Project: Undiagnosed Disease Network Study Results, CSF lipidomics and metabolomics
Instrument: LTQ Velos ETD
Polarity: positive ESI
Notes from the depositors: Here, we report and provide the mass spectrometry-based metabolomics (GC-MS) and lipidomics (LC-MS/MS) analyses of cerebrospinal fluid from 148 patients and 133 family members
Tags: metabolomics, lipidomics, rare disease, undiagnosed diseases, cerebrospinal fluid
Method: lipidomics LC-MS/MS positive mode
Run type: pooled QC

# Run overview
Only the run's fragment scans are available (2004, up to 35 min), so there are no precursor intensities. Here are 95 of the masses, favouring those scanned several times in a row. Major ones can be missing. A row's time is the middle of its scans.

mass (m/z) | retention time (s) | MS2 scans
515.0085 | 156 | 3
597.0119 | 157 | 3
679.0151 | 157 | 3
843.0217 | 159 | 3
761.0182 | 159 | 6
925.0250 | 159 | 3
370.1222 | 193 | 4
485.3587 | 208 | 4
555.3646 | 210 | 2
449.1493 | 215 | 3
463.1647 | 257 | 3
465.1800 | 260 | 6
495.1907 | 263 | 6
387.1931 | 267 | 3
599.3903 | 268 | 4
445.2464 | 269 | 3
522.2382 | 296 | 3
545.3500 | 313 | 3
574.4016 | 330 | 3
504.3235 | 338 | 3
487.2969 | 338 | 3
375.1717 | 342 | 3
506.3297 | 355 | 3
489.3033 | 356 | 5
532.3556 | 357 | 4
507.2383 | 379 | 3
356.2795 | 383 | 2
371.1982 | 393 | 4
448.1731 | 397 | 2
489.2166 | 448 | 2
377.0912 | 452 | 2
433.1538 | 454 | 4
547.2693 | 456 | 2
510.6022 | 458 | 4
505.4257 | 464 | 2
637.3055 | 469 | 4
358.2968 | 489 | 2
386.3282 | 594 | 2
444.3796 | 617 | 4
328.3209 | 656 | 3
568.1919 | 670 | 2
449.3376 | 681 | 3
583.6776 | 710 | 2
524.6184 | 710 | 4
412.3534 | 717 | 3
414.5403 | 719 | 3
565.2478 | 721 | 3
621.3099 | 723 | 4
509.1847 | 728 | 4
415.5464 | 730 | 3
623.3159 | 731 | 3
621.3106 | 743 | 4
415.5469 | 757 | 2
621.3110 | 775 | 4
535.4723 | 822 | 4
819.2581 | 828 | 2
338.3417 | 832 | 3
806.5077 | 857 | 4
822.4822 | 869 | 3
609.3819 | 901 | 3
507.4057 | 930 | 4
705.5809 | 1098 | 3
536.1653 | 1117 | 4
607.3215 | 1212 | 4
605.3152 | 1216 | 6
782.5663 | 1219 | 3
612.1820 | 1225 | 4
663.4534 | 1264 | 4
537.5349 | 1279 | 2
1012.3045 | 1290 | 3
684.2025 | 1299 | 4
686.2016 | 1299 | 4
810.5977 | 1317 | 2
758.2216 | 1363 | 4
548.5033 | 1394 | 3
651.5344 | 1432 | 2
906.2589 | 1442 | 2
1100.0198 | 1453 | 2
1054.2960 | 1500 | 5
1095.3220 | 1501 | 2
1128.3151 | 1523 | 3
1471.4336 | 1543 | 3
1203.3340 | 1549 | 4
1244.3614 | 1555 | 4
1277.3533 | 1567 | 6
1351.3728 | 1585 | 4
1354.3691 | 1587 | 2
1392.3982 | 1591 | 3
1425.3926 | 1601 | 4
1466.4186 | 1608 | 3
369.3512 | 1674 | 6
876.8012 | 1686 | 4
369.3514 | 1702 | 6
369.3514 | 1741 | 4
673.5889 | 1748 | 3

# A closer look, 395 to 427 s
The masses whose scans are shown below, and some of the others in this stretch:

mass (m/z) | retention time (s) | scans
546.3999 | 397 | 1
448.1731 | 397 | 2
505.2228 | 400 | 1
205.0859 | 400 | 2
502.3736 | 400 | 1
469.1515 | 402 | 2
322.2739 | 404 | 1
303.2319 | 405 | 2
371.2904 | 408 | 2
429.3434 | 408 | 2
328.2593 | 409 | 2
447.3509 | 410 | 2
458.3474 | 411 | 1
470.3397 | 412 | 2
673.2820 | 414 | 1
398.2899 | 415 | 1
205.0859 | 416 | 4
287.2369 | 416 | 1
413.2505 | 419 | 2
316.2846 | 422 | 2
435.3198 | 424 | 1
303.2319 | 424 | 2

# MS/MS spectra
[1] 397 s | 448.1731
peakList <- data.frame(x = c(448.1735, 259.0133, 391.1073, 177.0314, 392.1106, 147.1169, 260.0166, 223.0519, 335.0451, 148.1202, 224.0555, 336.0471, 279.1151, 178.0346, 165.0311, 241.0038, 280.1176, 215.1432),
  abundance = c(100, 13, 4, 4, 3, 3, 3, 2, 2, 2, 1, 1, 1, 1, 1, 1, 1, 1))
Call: Tentative composition C24H27NNaO6+.

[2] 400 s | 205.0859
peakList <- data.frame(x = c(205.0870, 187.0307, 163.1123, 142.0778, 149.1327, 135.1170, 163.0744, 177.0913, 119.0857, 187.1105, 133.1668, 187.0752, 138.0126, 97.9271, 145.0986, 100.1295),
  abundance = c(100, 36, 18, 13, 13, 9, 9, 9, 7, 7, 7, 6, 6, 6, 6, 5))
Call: Tentative composition C12H13O3+. A better scan would help confirm this.

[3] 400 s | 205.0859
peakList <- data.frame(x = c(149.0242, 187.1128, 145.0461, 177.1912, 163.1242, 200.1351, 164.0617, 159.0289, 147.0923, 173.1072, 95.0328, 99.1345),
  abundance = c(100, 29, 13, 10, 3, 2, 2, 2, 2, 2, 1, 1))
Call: Composition C12H13O3+; not identified further. A better scan would help confirm this. Confidence 0.90.
Assigned peaks: 149.0242 = C8H5O3+

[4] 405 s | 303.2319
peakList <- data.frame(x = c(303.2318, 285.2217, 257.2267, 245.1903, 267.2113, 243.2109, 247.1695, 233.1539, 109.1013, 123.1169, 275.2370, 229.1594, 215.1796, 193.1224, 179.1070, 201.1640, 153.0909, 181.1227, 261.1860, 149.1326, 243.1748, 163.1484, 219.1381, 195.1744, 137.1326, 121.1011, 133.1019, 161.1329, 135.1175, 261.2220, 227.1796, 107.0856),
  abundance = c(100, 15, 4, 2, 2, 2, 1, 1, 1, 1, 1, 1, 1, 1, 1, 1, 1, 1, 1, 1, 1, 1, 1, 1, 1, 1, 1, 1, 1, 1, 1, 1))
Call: Ion C20H31O2+, likely [M+H]+ of C20H30O2; structure open. A better scan would help confirm this. Confidence 0.82.
Candidates for C20H30O2 [M+H]+, with the chance of each: Norethandrolone, CCC1(O)CCC2C3CCC4=CC(=O)CCC4C3CCC21C, p=0.06; Oxendolone, CCC1CC2C3CCC4=CC(=O)CCC4C3CCC2(C)C1O, p=0.05; not listed, p=0.89
Assigned peaks: 303.2318 = C20H31O2+ (precursor); 285.2217 = C20H29O+; 275.2370 = C19H31O+; 267.2113 = C20H27+; 261.1860 = C17H25O2+; 257.2267 = C19H29+; 247.1695 = C16H23O2+; 245.1903 = C17H25O+; 243.2109 = C18H27+; 243.1748 = C17H23O+; 233.1539 = C15H21O2+; 229.1594 = C16H21O+; 219.1381 = C14H19O2+; 215.1796 = C16H23+; 201.1640 = C15H21+; 195.1744 = C13H23O+; 193.1224 = C12H17O2+; 181.1227 = C11H17O2+; 179.1070 = C11H15O2+; 163.1484 = C12H19+; 161.1329 = C12H17+; 153.0909 = C9H13O2+; 149.1326 = C11H17+; 137.1326 = C10H17+; 133.1019 = C10H13+; 123.1169 = C9H15+; 121.1011 = C9H13+; 109.1013 = C8H13+

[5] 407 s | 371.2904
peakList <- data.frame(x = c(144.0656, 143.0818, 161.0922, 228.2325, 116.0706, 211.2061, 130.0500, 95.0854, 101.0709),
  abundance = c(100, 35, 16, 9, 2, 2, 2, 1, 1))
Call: Composition C20H39N2O4+; not identified further. Confidence 1.00.
Assigned peaks: 228.2325 = C14H30NO+; 161.0922 = C6H13N2O3+; 144.0656 = C6H10NO3+; 143.0818 = C6H11N2O2+

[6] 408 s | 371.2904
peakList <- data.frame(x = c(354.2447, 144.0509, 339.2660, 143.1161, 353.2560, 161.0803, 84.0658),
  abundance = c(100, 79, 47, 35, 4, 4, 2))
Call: Composition C20H39N2O4+; not identified further. A better scan would help confirm this. Much of the strong signal is not assigned to this ion.

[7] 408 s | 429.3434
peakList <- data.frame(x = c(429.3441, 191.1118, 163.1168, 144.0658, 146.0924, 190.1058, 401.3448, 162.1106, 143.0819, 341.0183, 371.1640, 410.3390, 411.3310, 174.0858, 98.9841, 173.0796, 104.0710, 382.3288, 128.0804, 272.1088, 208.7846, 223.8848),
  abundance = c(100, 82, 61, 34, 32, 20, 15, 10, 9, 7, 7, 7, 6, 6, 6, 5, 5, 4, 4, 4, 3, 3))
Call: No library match. Formula: undetermined. Low-mass fragments fit 146.0924 C5H12N3O2+, 144.0658 C6H10NO3+, 143.0819 C6H11N2O2+, 104.0710 C4H10NO2+.

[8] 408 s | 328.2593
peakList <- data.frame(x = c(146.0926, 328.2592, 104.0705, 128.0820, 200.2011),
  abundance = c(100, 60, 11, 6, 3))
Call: Ion C17H34N3O3+, likely [M+H]+ of C17H33N3O3; structure open. Confidence 0.82.
Candidates for C17H33N3O3 [M+H]+, with the chance of each: CCCCCCCCCCCC(=O)NC(=N)N(C)CC(=O)OC (in silico), p=0.15; not listed, p=0.85
Assigned peaks: 328.2592 = C17H34N3O3+ (precursor); 146.0926 = C5H12N3O2+; 128.0820 = C5H10N3O+; 104.0705 = C4H10NO2+

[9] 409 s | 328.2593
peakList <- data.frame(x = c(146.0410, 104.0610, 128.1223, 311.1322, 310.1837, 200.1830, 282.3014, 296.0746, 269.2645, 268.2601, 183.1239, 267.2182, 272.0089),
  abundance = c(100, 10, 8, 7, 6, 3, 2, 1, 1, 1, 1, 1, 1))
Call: Tentative composition C17H34N3O3+. A better scan would help confirm this.

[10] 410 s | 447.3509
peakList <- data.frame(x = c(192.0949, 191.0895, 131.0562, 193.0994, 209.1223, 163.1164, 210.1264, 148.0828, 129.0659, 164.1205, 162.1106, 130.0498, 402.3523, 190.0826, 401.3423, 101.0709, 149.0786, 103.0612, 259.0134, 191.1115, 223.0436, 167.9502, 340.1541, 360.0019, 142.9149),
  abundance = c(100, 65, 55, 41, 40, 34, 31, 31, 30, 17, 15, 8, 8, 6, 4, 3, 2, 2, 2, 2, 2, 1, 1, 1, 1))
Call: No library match. Formula: undetermined. Low-mass fragments fit 130.0498 C5H8NO3+, 129.0659 C5H9N2O2+.

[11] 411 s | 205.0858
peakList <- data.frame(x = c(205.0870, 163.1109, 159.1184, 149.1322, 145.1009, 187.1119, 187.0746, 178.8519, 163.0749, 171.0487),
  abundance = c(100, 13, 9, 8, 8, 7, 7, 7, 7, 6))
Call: Tentative composition C12H13O3+. A better scan would help confirm this.

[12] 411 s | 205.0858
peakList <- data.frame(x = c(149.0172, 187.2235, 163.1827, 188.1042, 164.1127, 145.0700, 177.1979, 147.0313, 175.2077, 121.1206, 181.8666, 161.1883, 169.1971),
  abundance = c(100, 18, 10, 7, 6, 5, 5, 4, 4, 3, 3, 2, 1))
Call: Tentative composition C12H13O3+. A better scan would help confirm this. Much of the strong signal is not assigned to this ion.

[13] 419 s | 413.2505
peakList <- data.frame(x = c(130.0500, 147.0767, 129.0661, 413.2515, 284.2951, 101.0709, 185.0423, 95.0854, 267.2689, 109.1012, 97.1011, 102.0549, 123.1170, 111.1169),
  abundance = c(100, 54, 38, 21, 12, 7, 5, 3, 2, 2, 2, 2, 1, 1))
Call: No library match. Formula: undetermined. Low-mass fragments fit 147.0767 C5H11N2O3+, 130.0500 C5H8NO3+, 129.0661 C5H9N2O2+, 101.0709 C4H9N2O+.

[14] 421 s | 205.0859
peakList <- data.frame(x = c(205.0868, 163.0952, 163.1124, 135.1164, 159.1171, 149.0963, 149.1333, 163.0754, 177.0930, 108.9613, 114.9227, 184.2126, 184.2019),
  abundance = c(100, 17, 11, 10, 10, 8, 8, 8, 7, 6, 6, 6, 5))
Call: Tentative composition C12H13O3+. A better scan would help confirm this.

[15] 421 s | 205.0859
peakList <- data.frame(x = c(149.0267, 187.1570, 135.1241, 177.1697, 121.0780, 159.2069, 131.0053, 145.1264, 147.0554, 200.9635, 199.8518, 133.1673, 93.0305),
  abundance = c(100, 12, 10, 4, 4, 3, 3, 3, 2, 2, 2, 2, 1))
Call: Tentative composition C12H13O3+. A better scan would help confirm this. Much of the strong signal is not assigned to this ion.

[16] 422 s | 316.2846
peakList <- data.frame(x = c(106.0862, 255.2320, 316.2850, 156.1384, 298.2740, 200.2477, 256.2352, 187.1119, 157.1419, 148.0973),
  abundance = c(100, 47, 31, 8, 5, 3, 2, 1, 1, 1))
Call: Likely N,N-bis(2-hydroxyethyl)tetradecanamide, CCCCCCCCCCCCCC(=O)N(CCO)CCO or a close isomer (C18H37NO3, [M+H]+). Confidence 0.73.
Assigned peaks: 316.2850 = C18H38NO3+ (precursor); 298.2740 = C18H36NO2+; 255.2320 = C16H31O2+; 156.1384 = C9H18NO+; 106.0862 = C4H12NO2+

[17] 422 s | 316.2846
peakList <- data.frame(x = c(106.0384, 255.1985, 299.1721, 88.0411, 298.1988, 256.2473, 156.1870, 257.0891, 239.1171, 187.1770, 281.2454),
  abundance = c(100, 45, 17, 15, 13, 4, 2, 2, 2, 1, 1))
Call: Tentative composition C18H38NO3+. Much of the strong signal is not assigned to this ion.

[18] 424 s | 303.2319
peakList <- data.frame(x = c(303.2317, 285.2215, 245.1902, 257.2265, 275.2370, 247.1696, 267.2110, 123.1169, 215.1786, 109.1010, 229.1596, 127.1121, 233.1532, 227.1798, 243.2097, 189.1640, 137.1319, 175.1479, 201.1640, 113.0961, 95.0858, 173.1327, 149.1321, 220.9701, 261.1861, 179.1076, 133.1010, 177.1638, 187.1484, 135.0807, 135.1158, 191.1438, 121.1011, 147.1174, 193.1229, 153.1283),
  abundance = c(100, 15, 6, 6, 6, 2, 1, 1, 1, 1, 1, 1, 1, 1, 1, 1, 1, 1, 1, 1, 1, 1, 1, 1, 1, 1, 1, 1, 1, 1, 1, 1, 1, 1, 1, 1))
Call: Composition C20H31O2+; not identified further. A better scan would help confirm this. Confidence 0.95.
Assigned peaks: 303.2317 = C20H31O2+ (precursor); 285.2215 = C20H29O+; 275.2370 = C19H31O+; 267.2110 = C20H27+; 261.1861 = C17H25O2+; 257.2265 = C19H29+; 247.1696 = C16H23O2+; 245.1902 = C17H25O+; 233.1532 = C15H21O2+; 229.1596 = C16H21O+; 227.1798 = C17H23+; 215.1786 = C16H23+; 201.1640 = C15H21+; 191.1438 = C13H19O+; 189.1640 = C14H21+; 187.1484 = C14H19+; 179.1076 = C11H15O2+; 177.1638 = C13H21+; 175.1479 = C13H19+; 173.1327 = C13H17+; 149.1321 = C11H17+; 137.1319 = C10H17+; 135.0807 = C9H11O+; 133.1010 = C10H13+; 127.1121 = C8H15O+; 123.1169 = C9H15+; 113.0961 = C7H13O+; 109.1010 = C8H13+; 95.0858 = C7H11+

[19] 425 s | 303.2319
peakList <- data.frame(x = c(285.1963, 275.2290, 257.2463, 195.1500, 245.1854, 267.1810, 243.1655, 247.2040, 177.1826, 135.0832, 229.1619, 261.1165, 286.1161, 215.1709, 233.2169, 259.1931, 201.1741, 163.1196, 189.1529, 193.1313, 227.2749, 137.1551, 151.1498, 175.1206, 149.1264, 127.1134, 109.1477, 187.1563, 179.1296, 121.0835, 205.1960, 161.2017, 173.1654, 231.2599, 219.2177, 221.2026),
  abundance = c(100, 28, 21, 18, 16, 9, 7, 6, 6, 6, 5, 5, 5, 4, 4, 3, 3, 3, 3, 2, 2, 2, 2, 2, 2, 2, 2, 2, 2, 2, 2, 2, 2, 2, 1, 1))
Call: Composition C20H31O2+; not identified further. A better scan would help confirm this. Much of the strong signal is not assigned to this ion.

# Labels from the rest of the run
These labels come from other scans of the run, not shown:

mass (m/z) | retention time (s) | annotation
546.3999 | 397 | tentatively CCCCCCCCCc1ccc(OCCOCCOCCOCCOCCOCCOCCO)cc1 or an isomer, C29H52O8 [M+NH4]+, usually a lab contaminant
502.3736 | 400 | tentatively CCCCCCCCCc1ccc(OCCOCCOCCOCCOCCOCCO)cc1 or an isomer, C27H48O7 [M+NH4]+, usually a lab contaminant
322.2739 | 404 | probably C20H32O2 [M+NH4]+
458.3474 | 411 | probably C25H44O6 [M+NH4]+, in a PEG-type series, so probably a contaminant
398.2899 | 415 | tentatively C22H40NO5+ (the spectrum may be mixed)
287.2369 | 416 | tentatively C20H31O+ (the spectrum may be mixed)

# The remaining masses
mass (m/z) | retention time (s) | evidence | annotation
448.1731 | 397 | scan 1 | tentatively C24H27NNaO6+
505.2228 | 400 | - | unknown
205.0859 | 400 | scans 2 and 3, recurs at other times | tentatively C12H13O3+ (perhaps background, or a peak's tail)
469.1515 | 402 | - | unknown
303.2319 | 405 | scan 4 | probably C20H30O2 [M+H]+
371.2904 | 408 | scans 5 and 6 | C20H39N2O4+
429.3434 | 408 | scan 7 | unknown
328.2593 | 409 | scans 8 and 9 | probably C17H33N3O3 [M+H]+
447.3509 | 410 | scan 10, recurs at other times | unknown (perhaps background, or a peak's tail)
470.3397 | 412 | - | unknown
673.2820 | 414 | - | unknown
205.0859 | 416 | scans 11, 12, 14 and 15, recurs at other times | tentatively C12H13O3+ (perhaps background, or a peak's tail)
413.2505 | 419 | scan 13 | unknown
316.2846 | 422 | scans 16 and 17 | likely N,N-bis(2-hydroxyethyl)tetradecanamide or an isomer, C18H37NO3 [M+H]+, usually a lab contaminant
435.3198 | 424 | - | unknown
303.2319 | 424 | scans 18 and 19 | probably C20H31O2+